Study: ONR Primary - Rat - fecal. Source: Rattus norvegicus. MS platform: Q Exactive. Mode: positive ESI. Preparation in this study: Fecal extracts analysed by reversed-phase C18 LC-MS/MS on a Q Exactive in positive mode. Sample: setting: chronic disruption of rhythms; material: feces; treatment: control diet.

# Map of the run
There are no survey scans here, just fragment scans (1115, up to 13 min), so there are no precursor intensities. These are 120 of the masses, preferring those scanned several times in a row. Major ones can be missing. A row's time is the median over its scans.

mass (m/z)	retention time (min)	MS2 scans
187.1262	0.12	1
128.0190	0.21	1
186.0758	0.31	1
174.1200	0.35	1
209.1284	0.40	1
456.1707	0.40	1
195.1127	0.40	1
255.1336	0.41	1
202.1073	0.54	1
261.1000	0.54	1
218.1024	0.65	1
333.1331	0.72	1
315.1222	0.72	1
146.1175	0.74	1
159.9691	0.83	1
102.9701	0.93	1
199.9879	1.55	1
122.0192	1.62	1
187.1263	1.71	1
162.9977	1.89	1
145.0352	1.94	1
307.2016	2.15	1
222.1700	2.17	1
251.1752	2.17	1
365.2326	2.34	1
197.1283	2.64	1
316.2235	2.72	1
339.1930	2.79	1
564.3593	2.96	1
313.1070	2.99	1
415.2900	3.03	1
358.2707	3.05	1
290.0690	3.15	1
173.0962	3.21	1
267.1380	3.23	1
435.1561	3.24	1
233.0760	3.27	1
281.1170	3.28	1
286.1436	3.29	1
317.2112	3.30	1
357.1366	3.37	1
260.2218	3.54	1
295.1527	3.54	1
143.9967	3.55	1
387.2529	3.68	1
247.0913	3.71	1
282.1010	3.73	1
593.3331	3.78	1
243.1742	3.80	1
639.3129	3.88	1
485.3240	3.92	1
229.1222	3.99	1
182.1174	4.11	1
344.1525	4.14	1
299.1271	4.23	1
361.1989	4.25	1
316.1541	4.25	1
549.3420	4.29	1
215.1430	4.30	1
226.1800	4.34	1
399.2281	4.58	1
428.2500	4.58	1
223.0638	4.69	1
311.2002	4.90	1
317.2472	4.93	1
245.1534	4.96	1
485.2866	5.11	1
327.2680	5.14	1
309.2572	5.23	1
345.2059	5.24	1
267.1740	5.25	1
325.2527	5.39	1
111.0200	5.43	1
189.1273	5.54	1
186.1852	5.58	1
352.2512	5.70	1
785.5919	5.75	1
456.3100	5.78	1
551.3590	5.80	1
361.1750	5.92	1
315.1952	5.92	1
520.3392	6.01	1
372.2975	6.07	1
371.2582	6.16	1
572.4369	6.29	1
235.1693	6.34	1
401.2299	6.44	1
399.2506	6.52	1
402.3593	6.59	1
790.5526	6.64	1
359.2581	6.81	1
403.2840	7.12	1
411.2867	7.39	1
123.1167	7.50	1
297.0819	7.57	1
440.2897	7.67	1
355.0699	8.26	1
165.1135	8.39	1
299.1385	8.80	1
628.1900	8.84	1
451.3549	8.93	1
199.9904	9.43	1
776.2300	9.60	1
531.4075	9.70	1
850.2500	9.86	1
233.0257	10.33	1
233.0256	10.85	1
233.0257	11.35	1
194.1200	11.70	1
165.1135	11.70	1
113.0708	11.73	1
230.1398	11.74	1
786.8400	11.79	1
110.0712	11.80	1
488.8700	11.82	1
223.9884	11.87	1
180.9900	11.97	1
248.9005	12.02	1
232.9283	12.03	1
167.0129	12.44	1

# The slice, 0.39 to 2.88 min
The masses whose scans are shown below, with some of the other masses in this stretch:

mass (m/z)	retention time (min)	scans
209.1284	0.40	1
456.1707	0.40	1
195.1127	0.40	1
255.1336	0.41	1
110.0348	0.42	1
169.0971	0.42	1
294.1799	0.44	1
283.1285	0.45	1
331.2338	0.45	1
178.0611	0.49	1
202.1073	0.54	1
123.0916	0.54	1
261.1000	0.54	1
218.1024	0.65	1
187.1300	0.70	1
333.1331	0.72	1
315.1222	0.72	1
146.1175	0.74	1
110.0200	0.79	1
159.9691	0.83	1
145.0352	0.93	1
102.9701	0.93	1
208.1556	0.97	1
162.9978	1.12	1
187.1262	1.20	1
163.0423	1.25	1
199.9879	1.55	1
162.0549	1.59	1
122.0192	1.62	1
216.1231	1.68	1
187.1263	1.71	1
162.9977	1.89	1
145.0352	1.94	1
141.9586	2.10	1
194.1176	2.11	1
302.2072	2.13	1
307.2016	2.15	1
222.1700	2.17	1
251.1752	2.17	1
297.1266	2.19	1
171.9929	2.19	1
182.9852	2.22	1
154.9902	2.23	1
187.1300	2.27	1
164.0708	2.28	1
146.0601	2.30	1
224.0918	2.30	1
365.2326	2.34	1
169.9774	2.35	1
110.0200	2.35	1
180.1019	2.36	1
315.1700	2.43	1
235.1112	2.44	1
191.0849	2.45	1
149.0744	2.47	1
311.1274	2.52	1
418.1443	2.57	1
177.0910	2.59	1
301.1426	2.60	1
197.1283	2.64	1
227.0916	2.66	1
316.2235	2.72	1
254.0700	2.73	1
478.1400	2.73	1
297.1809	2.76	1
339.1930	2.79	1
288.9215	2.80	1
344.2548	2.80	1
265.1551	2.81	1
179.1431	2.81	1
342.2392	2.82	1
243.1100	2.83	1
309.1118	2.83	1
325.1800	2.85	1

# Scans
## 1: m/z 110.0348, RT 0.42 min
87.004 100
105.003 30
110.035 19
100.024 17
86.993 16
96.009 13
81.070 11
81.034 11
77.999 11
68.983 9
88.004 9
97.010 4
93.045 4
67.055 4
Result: The ion is C4H4N3O+. Possibly formed in the source. Much of the strong signal is not assigned to this ion.

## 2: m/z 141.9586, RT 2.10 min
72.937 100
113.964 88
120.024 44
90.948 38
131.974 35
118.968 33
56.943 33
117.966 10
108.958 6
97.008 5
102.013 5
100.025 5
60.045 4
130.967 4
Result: Reads as inorganic or metal-containing ion. (p = 0.80)

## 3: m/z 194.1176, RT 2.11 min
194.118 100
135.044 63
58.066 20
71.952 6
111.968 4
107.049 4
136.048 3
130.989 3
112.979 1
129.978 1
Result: [M]+ of C11H16NO2; a weak lead is (4-carboxyphenyl)methyl-trimethylazanium, C[N+](C)(C)Cc1ccc(C(=O)O)cc1 or something close to it. (p = 0.52).
Peaks: 194.118: C11H16NO2+ precursor; 135.044: C8H7O2+ loss of C3H9N; 107.049: C7H7O+ loss of C4H9NO; 58.066: C3H8N+ loss of C8H8O2
Structure candidates for C11H16NO2 [M]+, most likely first: 0.48 (4-carboxyphenyl)methyl-trimethylazanium, C[N+](C)(C)Cc1ccc(C(=O)O)cc1; 0.06 (3-carboxyphenyl)methyl-trimethylazanium, C[N+](C)(C)Cc1cccc(C(=O)O)c1; 0.46 other

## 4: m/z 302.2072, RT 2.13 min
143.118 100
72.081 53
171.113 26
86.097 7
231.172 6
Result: Ion C14H28N3O4+, likely [M+H]+ of C14H27N3O4; structure open. (p = 0.86).
Peaks: 171.113: C8H15N2O2+ loss of C6H13NO2; 143.118: C7H15N2O+ loss of C7H13NO3; 86.097: C5H12N+; 72.081: C4H10N+

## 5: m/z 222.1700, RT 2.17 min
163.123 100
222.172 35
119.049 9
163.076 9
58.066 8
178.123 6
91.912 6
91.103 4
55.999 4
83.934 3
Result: Ion C11H20N5+, likely [M+H]+ of C11H19N5; structure open. (p = 0.75).
Peaks: 222.172: C11H20N5+ precursor; 163.123: C10H15N2+ loss of CH5N3; 58.066: C3H8N+ loss of C8H12N4

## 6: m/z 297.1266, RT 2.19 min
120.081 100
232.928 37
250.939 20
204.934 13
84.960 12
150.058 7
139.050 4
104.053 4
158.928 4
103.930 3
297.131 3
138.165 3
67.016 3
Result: Likely H-Phe-Met-OH, CSCCC(NC(=O)C(N)Cc1ccccc1)C(=O)O or a close isomer (C14H20N2O3S, [M+H]+). (p = 0.73).
Peaks: 297.131: C14H21N2O3S+ precursor; 150.058: C5H12NO2S+ loss of C9H9NO; 139.050: C6H7N2O2+ loss of C8H14OS; 120.081: C8H10N+ loss of C6H11NO3S

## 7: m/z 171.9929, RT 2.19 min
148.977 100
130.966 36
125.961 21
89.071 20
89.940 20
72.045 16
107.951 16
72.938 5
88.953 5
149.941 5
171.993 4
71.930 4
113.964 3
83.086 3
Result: Reads as inorganic or metal-containing ion. (p = 0.80)

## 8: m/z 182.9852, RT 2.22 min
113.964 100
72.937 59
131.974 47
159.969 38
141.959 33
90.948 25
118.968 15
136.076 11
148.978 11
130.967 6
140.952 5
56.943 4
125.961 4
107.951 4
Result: Reads as inorganic or metal-containing ion. (p = 0.80)

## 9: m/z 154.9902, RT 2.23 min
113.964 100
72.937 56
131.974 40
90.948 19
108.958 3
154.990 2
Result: Reads as inorganic or metal-containing ion. (p = 0.80)

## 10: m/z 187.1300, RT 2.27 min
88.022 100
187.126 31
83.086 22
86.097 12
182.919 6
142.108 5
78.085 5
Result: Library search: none. Formula: undetermined.

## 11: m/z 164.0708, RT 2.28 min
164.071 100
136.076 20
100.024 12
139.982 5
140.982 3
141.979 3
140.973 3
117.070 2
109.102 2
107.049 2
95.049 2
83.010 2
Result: Ion C9H10NO2+, likely [M+H]+ of C9H9NO2; structure open.

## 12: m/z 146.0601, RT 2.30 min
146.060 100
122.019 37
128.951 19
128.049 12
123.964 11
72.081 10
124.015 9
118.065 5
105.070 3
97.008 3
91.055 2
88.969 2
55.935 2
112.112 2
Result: The ion is C9H8NO+.

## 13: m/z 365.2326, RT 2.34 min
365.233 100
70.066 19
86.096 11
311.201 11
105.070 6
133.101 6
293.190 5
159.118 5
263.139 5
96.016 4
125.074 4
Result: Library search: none. Formula: undetermined. Precursor loses 3 H2O to 311.201. Small ions: 159.118 C12H15+, 133.101 C10H13+, 105.070 C8H9+, 86.096 C5H12N+, 70.066 C4H8N+.

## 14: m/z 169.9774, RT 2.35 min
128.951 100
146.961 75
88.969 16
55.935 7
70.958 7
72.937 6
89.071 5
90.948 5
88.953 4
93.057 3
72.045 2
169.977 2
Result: Reads as inorganic or metal-containing ion. (p = 0.80)

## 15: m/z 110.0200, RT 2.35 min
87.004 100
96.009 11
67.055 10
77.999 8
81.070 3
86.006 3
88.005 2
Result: Reads as inorganic or metal-containing ion. This scan alone may not settle the call. (p = 0.90)

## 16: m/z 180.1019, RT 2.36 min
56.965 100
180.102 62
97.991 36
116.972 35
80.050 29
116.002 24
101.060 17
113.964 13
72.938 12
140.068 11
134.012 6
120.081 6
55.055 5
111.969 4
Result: Tentative composition C10H14NO2+. Much of the strong signal is not assigned to this ion.

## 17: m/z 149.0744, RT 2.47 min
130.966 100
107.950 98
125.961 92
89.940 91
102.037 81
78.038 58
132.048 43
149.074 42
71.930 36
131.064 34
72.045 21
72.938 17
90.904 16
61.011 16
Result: The ion is C5H13N2OS+. Possibly formed in the source.

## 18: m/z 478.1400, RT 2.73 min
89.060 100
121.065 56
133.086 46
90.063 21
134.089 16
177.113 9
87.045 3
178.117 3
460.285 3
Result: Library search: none. Formula: undetermined. Small ions: 133.086 C6H13O3+, 121.065 C8H9O+, 89.060 C4H9O2+.

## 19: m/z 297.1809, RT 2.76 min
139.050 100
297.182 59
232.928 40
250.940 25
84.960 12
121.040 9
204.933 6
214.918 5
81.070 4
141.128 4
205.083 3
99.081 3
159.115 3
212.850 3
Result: Tentative composition C15H25N2O4+. Another ion of the same compound would help confirm this. (p = 0.66).
Peaks: 297.182: C15H25N2O4+ precursor; 139.050: C6H7N2O2+ loss of C9H18O2; 121.040: C6H5N2O+ loss of C9H20O3

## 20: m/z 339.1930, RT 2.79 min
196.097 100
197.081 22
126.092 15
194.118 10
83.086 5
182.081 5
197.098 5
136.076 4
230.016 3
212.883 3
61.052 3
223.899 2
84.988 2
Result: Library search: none. Formula: undetermined. Small ions: 126.092 C7H12NO+, 83.086 C6H11+.

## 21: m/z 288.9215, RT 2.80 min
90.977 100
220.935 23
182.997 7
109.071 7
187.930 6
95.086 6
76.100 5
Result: Reads as inorganic or metal-containing ion. This scan alone may not settle the call. (p = 0.78)

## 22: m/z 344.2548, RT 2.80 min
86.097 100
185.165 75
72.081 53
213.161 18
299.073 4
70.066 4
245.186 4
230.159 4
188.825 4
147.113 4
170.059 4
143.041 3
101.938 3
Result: Ion C17H34N3O4+, likely [M+H]+ of C17H33N3O4; structure open. (p = 0.98). Likely class: Polypeptides.
Peaks: 213.161: C11H21N2O2+ loss of C6H13NO2; 185.165: C10H21N2O+ loss of C7H13NO3; 86.097: C5H12N+; 72.081: C4H10N+; 70.066: C4H8N+
Structure candidates for C17H33N3O4 [M+H]+, most likely first: 0.06 Val-Ile-Ile, CCC(C)C(NC(=O)C(NC(=O)C(N)C(C)C)C(C)CC)C(=O)O; 0.04 Val-Ile-Leu, CCC(C)C(NC(=O)C(N)C(C)C)C(=O)NC(CC(C)C)C(=O)O; 0.03 Val-Leu-Ile, CCC(C)C(NC(=O)C(CC(C)C)NC(=O)C(N)C(C)C)C(=O)O; 0.87 other

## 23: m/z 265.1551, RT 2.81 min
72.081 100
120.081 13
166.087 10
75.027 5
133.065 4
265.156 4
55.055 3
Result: Likely Valylphenylalanine, CC(C)C(N)C(=O)NC(Cc1ccccc1)C(=O)O or a close isomer (C14H20N2O3, [M+H]+). (p = 0.86). Likely class: Carboxylic acids and derivatives.
Peaks: 265.156: C14H21N2O3+ precursor; 166.087: C9H12NO2+ loss of C5H9NO; 120.081: C8H10N+ loss of C6H11NO3; 72.081: C4H10N+ loss of C10H11NO3
Structure candidates for C14H20N2O3 [M+H]+, most likely first: 0.38 Valylphenylalanine, CC(C)C(N)C(=O)NC(Cc1ccccc1)C(=O)O; 0.62 other

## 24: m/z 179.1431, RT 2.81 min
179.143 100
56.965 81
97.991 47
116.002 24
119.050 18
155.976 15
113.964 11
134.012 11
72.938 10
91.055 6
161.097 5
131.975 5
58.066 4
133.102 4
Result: Tentative composition C12H19O+. This scan alone may not settle the call. Much of the strong signal is not assigned to this ion.

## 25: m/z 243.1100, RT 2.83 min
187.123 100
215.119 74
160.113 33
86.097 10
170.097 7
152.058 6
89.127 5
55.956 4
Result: Ion C14H15N2O2+, likely [M+H]+ of C14H14N2O2; structure open. (p = 0.86).
Peaks: 215.119: C13H15N2O+ loss of CO; 187.123: C12H15N2+ loss of C2O2; 170.097: C12H12N+ loss of C2H3NO2; 160.113: C11H14N+ loss of C3HNO2

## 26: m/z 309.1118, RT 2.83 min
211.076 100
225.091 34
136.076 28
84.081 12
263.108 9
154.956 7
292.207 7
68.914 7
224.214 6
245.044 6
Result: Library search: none. Formula candidates: C11H21N2O6S+, score 0.20. Small ions: 136.076 C8H10NO+, 84.081 C5H10N+.

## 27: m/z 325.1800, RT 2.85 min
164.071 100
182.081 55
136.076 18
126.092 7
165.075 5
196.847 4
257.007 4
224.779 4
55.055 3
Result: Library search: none. Formula: undetermined. Small ions: 136.076 C8H10NO+, 126.092 C7H12NO+.

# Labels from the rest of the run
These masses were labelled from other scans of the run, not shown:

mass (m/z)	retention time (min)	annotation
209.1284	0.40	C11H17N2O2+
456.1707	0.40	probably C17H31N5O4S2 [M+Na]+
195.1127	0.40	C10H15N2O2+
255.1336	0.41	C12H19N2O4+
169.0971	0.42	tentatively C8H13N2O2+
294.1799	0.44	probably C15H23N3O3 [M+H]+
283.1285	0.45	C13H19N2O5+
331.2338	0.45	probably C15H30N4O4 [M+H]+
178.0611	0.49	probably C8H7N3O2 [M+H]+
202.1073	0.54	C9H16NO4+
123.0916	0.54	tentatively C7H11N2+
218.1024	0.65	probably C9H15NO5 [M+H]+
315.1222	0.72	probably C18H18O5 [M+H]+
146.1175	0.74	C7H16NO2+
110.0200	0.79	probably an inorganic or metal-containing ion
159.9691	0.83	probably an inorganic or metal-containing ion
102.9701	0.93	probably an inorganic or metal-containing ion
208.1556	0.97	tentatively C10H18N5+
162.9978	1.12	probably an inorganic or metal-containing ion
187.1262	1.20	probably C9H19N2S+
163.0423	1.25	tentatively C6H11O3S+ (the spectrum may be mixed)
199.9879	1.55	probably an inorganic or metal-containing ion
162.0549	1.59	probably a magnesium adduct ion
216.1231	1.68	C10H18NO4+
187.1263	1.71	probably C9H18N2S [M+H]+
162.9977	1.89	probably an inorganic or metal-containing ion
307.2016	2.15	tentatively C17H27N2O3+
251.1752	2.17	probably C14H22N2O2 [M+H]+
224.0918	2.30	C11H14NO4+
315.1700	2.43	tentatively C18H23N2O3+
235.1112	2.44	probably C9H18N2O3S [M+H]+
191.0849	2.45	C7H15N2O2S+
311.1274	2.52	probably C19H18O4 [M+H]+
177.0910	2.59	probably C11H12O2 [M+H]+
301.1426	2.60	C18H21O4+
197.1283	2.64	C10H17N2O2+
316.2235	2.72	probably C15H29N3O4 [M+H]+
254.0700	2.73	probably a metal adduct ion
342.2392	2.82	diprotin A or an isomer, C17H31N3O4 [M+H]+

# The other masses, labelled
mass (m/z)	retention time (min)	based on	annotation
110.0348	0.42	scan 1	probably C4H4N3O+ (the spectrum may be mixed)
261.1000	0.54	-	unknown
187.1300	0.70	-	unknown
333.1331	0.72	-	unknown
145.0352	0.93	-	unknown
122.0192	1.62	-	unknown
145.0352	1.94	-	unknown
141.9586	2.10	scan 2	probably an inorganic or metal-containing ion
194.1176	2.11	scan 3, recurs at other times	tentatively (4-carboxyphenyl)methyl-trimethylazanium or an isomer, C11H16NO2 [M]+, usually a lab contaminant (perhaps background, or a peak's tail)
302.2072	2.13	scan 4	probably C14H27N3O4 [M+H]+
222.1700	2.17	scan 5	probably C11H19N5 [M+H]+
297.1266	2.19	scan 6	likely H-Phe-Met-OH or an isomer, C14H20N2O3S [M+H]+
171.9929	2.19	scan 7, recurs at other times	probably an inorganic or metal-containing ion (perhaps background, or a peak's tail)
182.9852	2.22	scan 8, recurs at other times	probably an inorganic or metal-containing ion (perhaps background, or a peak's tail)
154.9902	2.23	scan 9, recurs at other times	probably an inorganic or metal-containing ion (perhaps background, or a peak's tail)
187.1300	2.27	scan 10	unknown
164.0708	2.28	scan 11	probably C9H9NO2 [M+H]+
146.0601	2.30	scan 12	probably C9H8NO+
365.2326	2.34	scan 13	unknown
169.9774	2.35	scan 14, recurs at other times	probably an inorganic or metal-containing ion (perhaps background, or a peak's tail)
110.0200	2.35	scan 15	probably an inorganic or metal-containing ion
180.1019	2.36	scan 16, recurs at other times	tentatively C10H14NO2+ (the spectrum may be mixed) (perhaps background, or a peak's tail)
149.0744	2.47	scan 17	probably C5H13N2OS+
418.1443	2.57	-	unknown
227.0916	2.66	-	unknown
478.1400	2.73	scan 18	unknown
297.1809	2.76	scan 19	tentatively C15H25N2O4+
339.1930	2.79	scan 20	unknown
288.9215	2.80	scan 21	probably an inorganic or metal-containing ion
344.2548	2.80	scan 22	probably C17H33N3O4 [M+H]+
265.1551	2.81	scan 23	likely Valylphenylalanine or an isomer, C14H20N2O3 [M+H]+
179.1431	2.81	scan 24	tentatively C12H19O+ (the spectrum may be mixed)
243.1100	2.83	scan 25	probably C14H14N2O2 [M+H]+
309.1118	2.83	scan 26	unknown
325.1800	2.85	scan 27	unknown